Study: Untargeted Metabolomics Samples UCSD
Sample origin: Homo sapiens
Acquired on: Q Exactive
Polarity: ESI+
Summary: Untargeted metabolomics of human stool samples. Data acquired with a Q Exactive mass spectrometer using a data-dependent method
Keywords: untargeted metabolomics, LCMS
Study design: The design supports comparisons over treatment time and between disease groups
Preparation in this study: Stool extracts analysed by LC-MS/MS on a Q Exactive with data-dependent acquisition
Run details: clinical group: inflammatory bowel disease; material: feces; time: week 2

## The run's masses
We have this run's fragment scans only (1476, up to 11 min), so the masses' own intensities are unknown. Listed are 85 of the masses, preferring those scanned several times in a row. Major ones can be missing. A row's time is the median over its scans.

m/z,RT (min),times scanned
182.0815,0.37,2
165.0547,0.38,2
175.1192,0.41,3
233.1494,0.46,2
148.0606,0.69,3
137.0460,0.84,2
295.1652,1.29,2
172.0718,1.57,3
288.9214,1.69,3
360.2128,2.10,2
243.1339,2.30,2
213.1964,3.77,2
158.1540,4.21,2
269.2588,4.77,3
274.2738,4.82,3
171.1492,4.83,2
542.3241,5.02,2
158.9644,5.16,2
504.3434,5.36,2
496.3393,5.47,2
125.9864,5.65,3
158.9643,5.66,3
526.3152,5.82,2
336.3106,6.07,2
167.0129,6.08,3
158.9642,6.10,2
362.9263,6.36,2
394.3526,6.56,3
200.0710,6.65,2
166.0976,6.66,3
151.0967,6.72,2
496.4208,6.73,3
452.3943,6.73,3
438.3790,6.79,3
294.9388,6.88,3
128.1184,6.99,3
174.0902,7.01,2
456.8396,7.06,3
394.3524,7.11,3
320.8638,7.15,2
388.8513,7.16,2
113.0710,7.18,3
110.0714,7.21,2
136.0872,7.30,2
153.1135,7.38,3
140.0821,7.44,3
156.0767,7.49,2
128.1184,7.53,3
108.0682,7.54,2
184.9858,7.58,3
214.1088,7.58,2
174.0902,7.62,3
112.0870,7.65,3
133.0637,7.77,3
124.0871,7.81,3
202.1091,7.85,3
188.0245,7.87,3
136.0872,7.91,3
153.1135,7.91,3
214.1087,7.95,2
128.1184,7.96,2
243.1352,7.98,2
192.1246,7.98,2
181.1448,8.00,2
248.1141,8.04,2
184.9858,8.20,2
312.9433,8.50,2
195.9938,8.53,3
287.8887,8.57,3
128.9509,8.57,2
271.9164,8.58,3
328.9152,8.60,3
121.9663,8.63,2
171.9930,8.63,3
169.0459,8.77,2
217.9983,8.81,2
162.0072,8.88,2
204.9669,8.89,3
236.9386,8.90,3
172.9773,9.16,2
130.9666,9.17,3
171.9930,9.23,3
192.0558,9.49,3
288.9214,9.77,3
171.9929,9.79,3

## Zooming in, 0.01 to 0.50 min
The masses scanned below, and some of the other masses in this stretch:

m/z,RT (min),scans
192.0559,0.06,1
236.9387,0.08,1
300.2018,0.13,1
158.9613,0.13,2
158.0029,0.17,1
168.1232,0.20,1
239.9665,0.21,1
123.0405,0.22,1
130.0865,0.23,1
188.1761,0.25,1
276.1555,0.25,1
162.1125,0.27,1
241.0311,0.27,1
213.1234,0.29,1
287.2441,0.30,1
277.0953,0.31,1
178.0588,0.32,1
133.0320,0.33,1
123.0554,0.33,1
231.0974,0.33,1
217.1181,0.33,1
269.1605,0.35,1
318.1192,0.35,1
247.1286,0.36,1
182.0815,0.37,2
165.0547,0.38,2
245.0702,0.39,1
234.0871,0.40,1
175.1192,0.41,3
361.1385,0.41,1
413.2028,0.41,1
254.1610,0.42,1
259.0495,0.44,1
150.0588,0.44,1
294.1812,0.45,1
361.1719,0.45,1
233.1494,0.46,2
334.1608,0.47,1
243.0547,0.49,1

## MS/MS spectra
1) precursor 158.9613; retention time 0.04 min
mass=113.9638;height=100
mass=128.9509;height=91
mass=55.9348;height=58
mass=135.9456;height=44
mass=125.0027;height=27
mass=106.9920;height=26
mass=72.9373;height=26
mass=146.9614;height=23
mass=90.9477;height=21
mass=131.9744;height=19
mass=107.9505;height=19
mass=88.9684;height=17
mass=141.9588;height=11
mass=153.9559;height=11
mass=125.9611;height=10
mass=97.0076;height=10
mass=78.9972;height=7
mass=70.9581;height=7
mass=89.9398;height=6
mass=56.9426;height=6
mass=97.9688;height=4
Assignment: Likely salt cluster ion.

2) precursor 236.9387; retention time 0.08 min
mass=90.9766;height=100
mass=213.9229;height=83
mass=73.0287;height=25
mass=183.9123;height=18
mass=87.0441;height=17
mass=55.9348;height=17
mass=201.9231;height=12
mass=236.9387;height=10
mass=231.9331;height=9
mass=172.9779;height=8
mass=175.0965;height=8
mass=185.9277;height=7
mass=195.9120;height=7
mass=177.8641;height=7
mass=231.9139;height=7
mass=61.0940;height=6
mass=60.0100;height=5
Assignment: Likely inorganic or metal-containing ion.

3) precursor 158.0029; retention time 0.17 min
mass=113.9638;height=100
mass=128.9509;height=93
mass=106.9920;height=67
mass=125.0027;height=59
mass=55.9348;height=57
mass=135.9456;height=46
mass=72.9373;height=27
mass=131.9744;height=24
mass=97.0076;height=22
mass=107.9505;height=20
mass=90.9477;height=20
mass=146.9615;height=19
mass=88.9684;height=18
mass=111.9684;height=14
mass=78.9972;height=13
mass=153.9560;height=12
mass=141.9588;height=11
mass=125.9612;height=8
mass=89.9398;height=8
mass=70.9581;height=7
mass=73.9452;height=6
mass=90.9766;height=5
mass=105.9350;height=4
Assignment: Likely inorganic or metal-containing ion.

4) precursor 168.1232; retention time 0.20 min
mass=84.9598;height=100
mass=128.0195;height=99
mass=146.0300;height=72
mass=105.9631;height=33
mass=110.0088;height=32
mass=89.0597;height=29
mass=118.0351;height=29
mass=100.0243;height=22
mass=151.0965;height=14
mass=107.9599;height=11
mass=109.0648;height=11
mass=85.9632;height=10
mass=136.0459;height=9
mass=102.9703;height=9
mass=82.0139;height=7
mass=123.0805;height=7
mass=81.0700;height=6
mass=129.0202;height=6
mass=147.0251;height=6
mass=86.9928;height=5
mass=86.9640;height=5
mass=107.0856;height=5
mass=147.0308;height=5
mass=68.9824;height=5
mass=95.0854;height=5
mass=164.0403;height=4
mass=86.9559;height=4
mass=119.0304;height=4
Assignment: The ion is C6H18NO4+. Some main peaks are unassigned, so the spectrum may be mixed.

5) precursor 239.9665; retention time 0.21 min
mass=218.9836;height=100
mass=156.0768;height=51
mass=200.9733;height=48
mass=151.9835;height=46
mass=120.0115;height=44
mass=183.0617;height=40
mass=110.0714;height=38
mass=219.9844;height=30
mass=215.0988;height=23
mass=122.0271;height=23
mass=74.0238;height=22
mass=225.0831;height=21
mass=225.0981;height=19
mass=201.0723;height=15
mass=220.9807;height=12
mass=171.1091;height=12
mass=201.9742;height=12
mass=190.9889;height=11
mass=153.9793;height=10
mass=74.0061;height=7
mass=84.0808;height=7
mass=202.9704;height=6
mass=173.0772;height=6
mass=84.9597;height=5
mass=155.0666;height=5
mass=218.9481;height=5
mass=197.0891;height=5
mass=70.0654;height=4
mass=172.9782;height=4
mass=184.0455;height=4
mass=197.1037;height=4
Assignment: Likely inorganic or metal-containing ion. This scan alone may not settle the call.

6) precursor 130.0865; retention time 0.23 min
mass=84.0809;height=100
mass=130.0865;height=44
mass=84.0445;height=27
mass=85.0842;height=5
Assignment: Tentatively Pipecolic acid, O=C(O)C1CCCCN1 (C6H11NO2, [M+H]+). Likely class: Carboxylic acids and derivatives.
Peak formulas, by exact mass:
- 130.0865 C6H12NO2+ (precursor)
- 84.0809 C5H10N+ (loss of CH2O2)
- 84.0445 C4H6NO+ (loss of C2H6O)
Candidates for C6H11NO2 [M+H]+, with the chance of each:
- Pipecolic acid, O=C(O)C1CCCCN1 70%
- something else 30%

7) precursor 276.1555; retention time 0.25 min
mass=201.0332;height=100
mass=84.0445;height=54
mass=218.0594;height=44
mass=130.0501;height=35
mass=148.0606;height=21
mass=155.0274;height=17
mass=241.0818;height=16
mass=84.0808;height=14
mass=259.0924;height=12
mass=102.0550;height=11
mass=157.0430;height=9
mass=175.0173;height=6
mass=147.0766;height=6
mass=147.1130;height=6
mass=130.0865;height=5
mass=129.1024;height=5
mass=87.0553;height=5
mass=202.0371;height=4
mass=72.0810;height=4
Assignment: C11H22N3O5+; most likely C11H21N3O5 as [M+H]+. No structure assigned. Some main peaks are unassigned, so the spectrum may be mixed.

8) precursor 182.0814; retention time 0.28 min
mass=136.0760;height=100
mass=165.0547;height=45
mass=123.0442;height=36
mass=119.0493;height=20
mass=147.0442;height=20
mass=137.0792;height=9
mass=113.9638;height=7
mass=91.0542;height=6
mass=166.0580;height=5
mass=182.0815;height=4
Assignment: Putatively Tyrosine (C9H11NO3, [M+H]+): NC(Cc1ccc(O)cc1)C(=O)O. Class: Carboxylic acids and derivatives.
Peak formulas, by exact mass:
- 182.0815 C9H12NO3+ (precursor)
- 165.0547 C9H9O3+ (loss of NH3)
- 147.0442 C9H7O2+ (loss of H2O + NH3)
- 136.0760 C8H10NO+ (loss of CH2O2)
- 123.0442 C7H7O2+ (loss of C2H5NO)
- 119.0493 C8H7O+ (loss of CH5NO2)
- 91.0542 C7H7+ (loss of C2H5NO3)

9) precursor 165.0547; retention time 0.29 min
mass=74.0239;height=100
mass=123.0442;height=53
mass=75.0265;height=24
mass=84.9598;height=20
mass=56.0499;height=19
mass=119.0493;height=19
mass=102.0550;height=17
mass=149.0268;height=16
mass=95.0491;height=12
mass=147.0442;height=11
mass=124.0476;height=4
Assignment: Appears at about the same time as scan 8, and the two masses fit one molecule, C9H11NO3, as [M+H]+ there and [M+H-NH3]+ here. That would make the ion C9H9O3+.

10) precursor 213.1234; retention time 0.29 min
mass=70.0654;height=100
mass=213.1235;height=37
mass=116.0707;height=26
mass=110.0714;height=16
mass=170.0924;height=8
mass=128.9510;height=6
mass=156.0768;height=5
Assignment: C10H17N2O3+; most likely C10H16N2O3 as [M+H]+. No structure assigned. Likely class: Carboxylic acids and derivatives. This scan alone may not settle the call.
Peak formulas, by exact mass:
- 213.1235 C10H17N2O3+ (precursor)
- 116.0707 C5H10NO2+ (loss of C5H7NO)
- 70.0654 C4H8N+
Candidates for C10H16N2O3 [M+H]+, with the chance of each:
- Pro-Pro, O=C(O)C1CCCN1C(=O)C1CCCN1 37%
- something else 63%

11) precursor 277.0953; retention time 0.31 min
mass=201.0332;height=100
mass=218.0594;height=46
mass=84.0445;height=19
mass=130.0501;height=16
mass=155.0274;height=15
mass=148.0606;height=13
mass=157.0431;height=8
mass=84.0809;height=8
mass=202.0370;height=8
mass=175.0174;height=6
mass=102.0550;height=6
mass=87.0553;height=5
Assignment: Tentative composition C12H18KN2O3+. Another ion of the same compound would help confirm this.

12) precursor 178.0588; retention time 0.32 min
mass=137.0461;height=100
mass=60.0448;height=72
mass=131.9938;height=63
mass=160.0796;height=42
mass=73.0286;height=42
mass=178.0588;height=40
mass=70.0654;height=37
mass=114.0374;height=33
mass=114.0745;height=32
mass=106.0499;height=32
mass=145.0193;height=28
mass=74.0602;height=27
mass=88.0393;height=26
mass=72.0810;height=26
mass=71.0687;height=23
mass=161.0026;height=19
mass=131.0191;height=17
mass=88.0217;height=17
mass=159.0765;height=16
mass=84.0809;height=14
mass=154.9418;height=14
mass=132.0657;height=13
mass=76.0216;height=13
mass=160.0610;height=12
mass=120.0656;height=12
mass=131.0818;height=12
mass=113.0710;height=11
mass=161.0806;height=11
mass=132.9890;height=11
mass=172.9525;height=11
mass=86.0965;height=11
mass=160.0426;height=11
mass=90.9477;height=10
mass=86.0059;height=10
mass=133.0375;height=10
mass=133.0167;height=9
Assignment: The ion is C6H9N3NaO2+. Another ion of the same compound would help confirm this.

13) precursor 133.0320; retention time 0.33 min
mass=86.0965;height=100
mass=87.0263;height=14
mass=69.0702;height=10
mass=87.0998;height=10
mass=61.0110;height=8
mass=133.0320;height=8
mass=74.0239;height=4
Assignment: Precursor loses CH2O2 to 87.0263. By mass alone: 69.0702 C5H9+. No confident formula. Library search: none.

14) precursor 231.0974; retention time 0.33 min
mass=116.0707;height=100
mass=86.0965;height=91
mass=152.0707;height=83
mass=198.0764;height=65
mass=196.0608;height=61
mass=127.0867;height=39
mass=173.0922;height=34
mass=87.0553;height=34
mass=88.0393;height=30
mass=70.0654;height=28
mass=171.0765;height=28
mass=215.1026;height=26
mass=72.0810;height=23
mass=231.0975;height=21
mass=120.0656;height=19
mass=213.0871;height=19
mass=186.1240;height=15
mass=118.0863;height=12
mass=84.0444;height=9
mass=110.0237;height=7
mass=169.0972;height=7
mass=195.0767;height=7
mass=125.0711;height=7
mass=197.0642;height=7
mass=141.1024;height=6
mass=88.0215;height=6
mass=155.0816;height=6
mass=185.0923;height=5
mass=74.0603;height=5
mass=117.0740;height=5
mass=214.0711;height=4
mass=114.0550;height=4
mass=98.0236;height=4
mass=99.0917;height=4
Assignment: [M+H]+ of C9H14N2O5; a weak lead is Aspartyl-proline, NC(CC(=O)O)C(=O)N1CCCC1C(=O)O or something close to it. Likely class: Carboxylic acids and derivatives.
Peak formulas, by exact mass:
- 231.0975 C9H15N2O5+ (precursor)
- 214.0711 C9H12NO5+ (loss of NH3)
- 213.0871 C9H13N2O4+ (loss of H2O)
- 196.0608 C9H10NO4+ (loss of H2O + NH3)
- 195.0767 C9H11N2O3+ (loss of 2 H2O)
- 185.0923 C8H13N2O3+ (loss of CH2O2)
- 173.0922 C7H13N2O3+ (loss of C2H2O2)
- 171.0765 C7H11N2O3+ (loss of C2H4O2)
- 169.0972 C8H13N2O2+ (loss of CH2O3)
- 155.0816 C7H11N2O2+ (loss of C2H4O3)
- 152.0707 C8H10NO2+ (loss of CH5NO3)
- 141.1024 C7H13N2O+ (loss of C2H2O4)
- 127.0867 C6H11N2O+
- 125.0711 C6H9N2O+
- 120.0656 C4H10NO3+
- 118.0863 C5H12NO2+
- 116.0707 C5H10NO2+
- 114.0550 C5H8NO2+
- 110.0237 C5H4NO2+
- 99.0917 C5H11N2+
- 98.0236 C4H4NO2+
- 88.0393 C3H6NO2+
- 87.0553 C3H7N2O+
- 86.0965 C5H12N+
- 84.0444 C4H6NO+
- 74.0603 C3H8NO+
- 72.0810 C4H10N+
- 70.0654 C4H8N+

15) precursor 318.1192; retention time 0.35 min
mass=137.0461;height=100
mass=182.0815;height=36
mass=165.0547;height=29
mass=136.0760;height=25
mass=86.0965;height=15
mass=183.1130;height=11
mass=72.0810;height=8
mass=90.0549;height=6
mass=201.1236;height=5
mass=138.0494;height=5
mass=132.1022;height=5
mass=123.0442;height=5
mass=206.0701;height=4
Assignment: By mass alone: 137.0461 C5H5N4O+, 136.0760 C8H10NO+, 90.0549 C3H8NO2+, 86.0965 C5H12N+, 72.0810 C4H10N+. Often a marker: 136.0760 (tyrosine immonium); isomers are possible. No confident formula. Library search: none.

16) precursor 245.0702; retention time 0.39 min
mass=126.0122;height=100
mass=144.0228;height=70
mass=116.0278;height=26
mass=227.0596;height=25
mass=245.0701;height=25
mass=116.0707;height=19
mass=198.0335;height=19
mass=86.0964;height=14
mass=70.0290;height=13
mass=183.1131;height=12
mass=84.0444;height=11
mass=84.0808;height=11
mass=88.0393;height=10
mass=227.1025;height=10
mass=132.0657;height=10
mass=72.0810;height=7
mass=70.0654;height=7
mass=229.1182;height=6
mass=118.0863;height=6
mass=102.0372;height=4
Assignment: C8H13N4O3S+; most likely C8H12N4O3S as [M+H]+. No structure assigned.
Peak formulas, by exact mass:
- 245.0701 C8H13N4O3S+ (precursor)
- 227.0596 C8H11N4O2S+ (loss of H2O)
- 198.0335 C7H8N3O2S+ (loss of CH5NO)
- 144.0228 C4H6N3OS+
- 132.0657 C5H10NO3+
- 126.0122 C4H4N3S+
- 118.0863 C5H12NO2+
- 116.0707 C5H10NO2+
- 116.0278 C3H6N3S+
- 102.0372 C4H8NS+
- 88.0393 C3H6NO2+
- 86.0964 C5H12N+
- 84.0808 C5H10N+
- 84.0444 C4H6NO+
- 72.0810 C4H10N+
- 70.0654 C4H8N+
- 70.0290 C3H4NO+

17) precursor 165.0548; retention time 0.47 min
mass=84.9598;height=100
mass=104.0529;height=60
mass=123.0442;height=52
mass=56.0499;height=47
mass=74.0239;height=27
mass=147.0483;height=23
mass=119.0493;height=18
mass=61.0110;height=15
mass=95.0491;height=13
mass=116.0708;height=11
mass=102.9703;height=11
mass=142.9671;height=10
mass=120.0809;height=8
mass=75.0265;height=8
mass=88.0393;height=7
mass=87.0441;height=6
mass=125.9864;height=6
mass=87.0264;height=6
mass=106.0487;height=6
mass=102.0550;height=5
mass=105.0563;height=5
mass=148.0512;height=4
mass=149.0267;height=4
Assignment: Elutes with scan 8, and the two masses fit one molecule, C9H11NO3, as [M+H]+ there and [M+H-NH3]+ here. The ion is then C9H9O3+.

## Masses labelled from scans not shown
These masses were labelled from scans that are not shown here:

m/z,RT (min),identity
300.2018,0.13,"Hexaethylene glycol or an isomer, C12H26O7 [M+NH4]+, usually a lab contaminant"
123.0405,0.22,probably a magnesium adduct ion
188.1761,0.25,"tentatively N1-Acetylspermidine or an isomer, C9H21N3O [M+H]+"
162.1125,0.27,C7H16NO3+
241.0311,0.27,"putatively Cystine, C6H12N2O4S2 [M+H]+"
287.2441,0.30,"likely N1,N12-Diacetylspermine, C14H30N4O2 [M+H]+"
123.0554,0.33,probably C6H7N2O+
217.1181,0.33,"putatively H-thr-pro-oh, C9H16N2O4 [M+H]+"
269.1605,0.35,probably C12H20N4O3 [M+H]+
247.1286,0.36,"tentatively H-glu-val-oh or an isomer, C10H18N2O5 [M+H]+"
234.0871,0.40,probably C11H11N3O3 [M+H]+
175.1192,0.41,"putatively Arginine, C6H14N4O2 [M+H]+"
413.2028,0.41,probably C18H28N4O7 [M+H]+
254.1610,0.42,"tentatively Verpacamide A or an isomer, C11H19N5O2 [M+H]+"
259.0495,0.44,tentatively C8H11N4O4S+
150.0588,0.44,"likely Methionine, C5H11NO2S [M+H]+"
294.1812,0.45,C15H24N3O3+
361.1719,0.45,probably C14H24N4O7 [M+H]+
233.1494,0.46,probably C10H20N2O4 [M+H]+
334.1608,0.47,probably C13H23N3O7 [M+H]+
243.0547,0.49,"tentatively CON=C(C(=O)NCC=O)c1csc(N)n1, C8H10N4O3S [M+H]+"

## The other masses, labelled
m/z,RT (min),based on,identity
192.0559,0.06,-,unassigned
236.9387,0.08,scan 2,probably an inorganic or metal-containing ion
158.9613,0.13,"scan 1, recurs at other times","probably a salt cluster ion (perhaps background, or a peak's tail)"
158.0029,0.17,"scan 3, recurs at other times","probably an inorganic or metal-containing ion (perhaps background, or a peak's tail)"
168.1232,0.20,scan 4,probably C6H18NO4+ (the spectrum may be mixed)
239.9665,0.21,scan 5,probably an inorganic or metal-containing ion
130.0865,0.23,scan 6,"tentatively Pipecolic acid, C6H11NO2 [M+H]+"
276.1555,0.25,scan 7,probably C11H21N3O5 [M+H]+ (the spectrum may be mixed)
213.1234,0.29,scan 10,probably C10H16N2O3 [M+H]+
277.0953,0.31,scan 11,tentatively C12H18KN2O3+
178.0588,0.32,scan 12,probably C6H9N3NaO2+
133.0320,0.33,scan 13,unassigned
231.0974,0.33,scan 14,"tentatively Aspartyl-proline or an isomer, C9H14N2O5 [M+H]+"
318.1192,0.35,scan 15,unassigned
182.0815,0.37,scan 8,"putatively Tyrosine, C9H11NO3 [M+H]+"
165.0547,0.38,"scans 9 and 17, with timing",probably [M+H-NH3]+ of the molecule that gives 182.0815 (putatively Tyrosine)
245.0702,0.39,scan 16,probably C8H12N4O3S [M+H]+
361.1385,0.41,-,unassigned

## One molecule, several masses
- At 0.37 min, 2 masses probably come from one molecule, putatively Tyrosine (C9H11NO3): 182.0815 [M+H]+ and 165.0547 [M+H-NH3]+.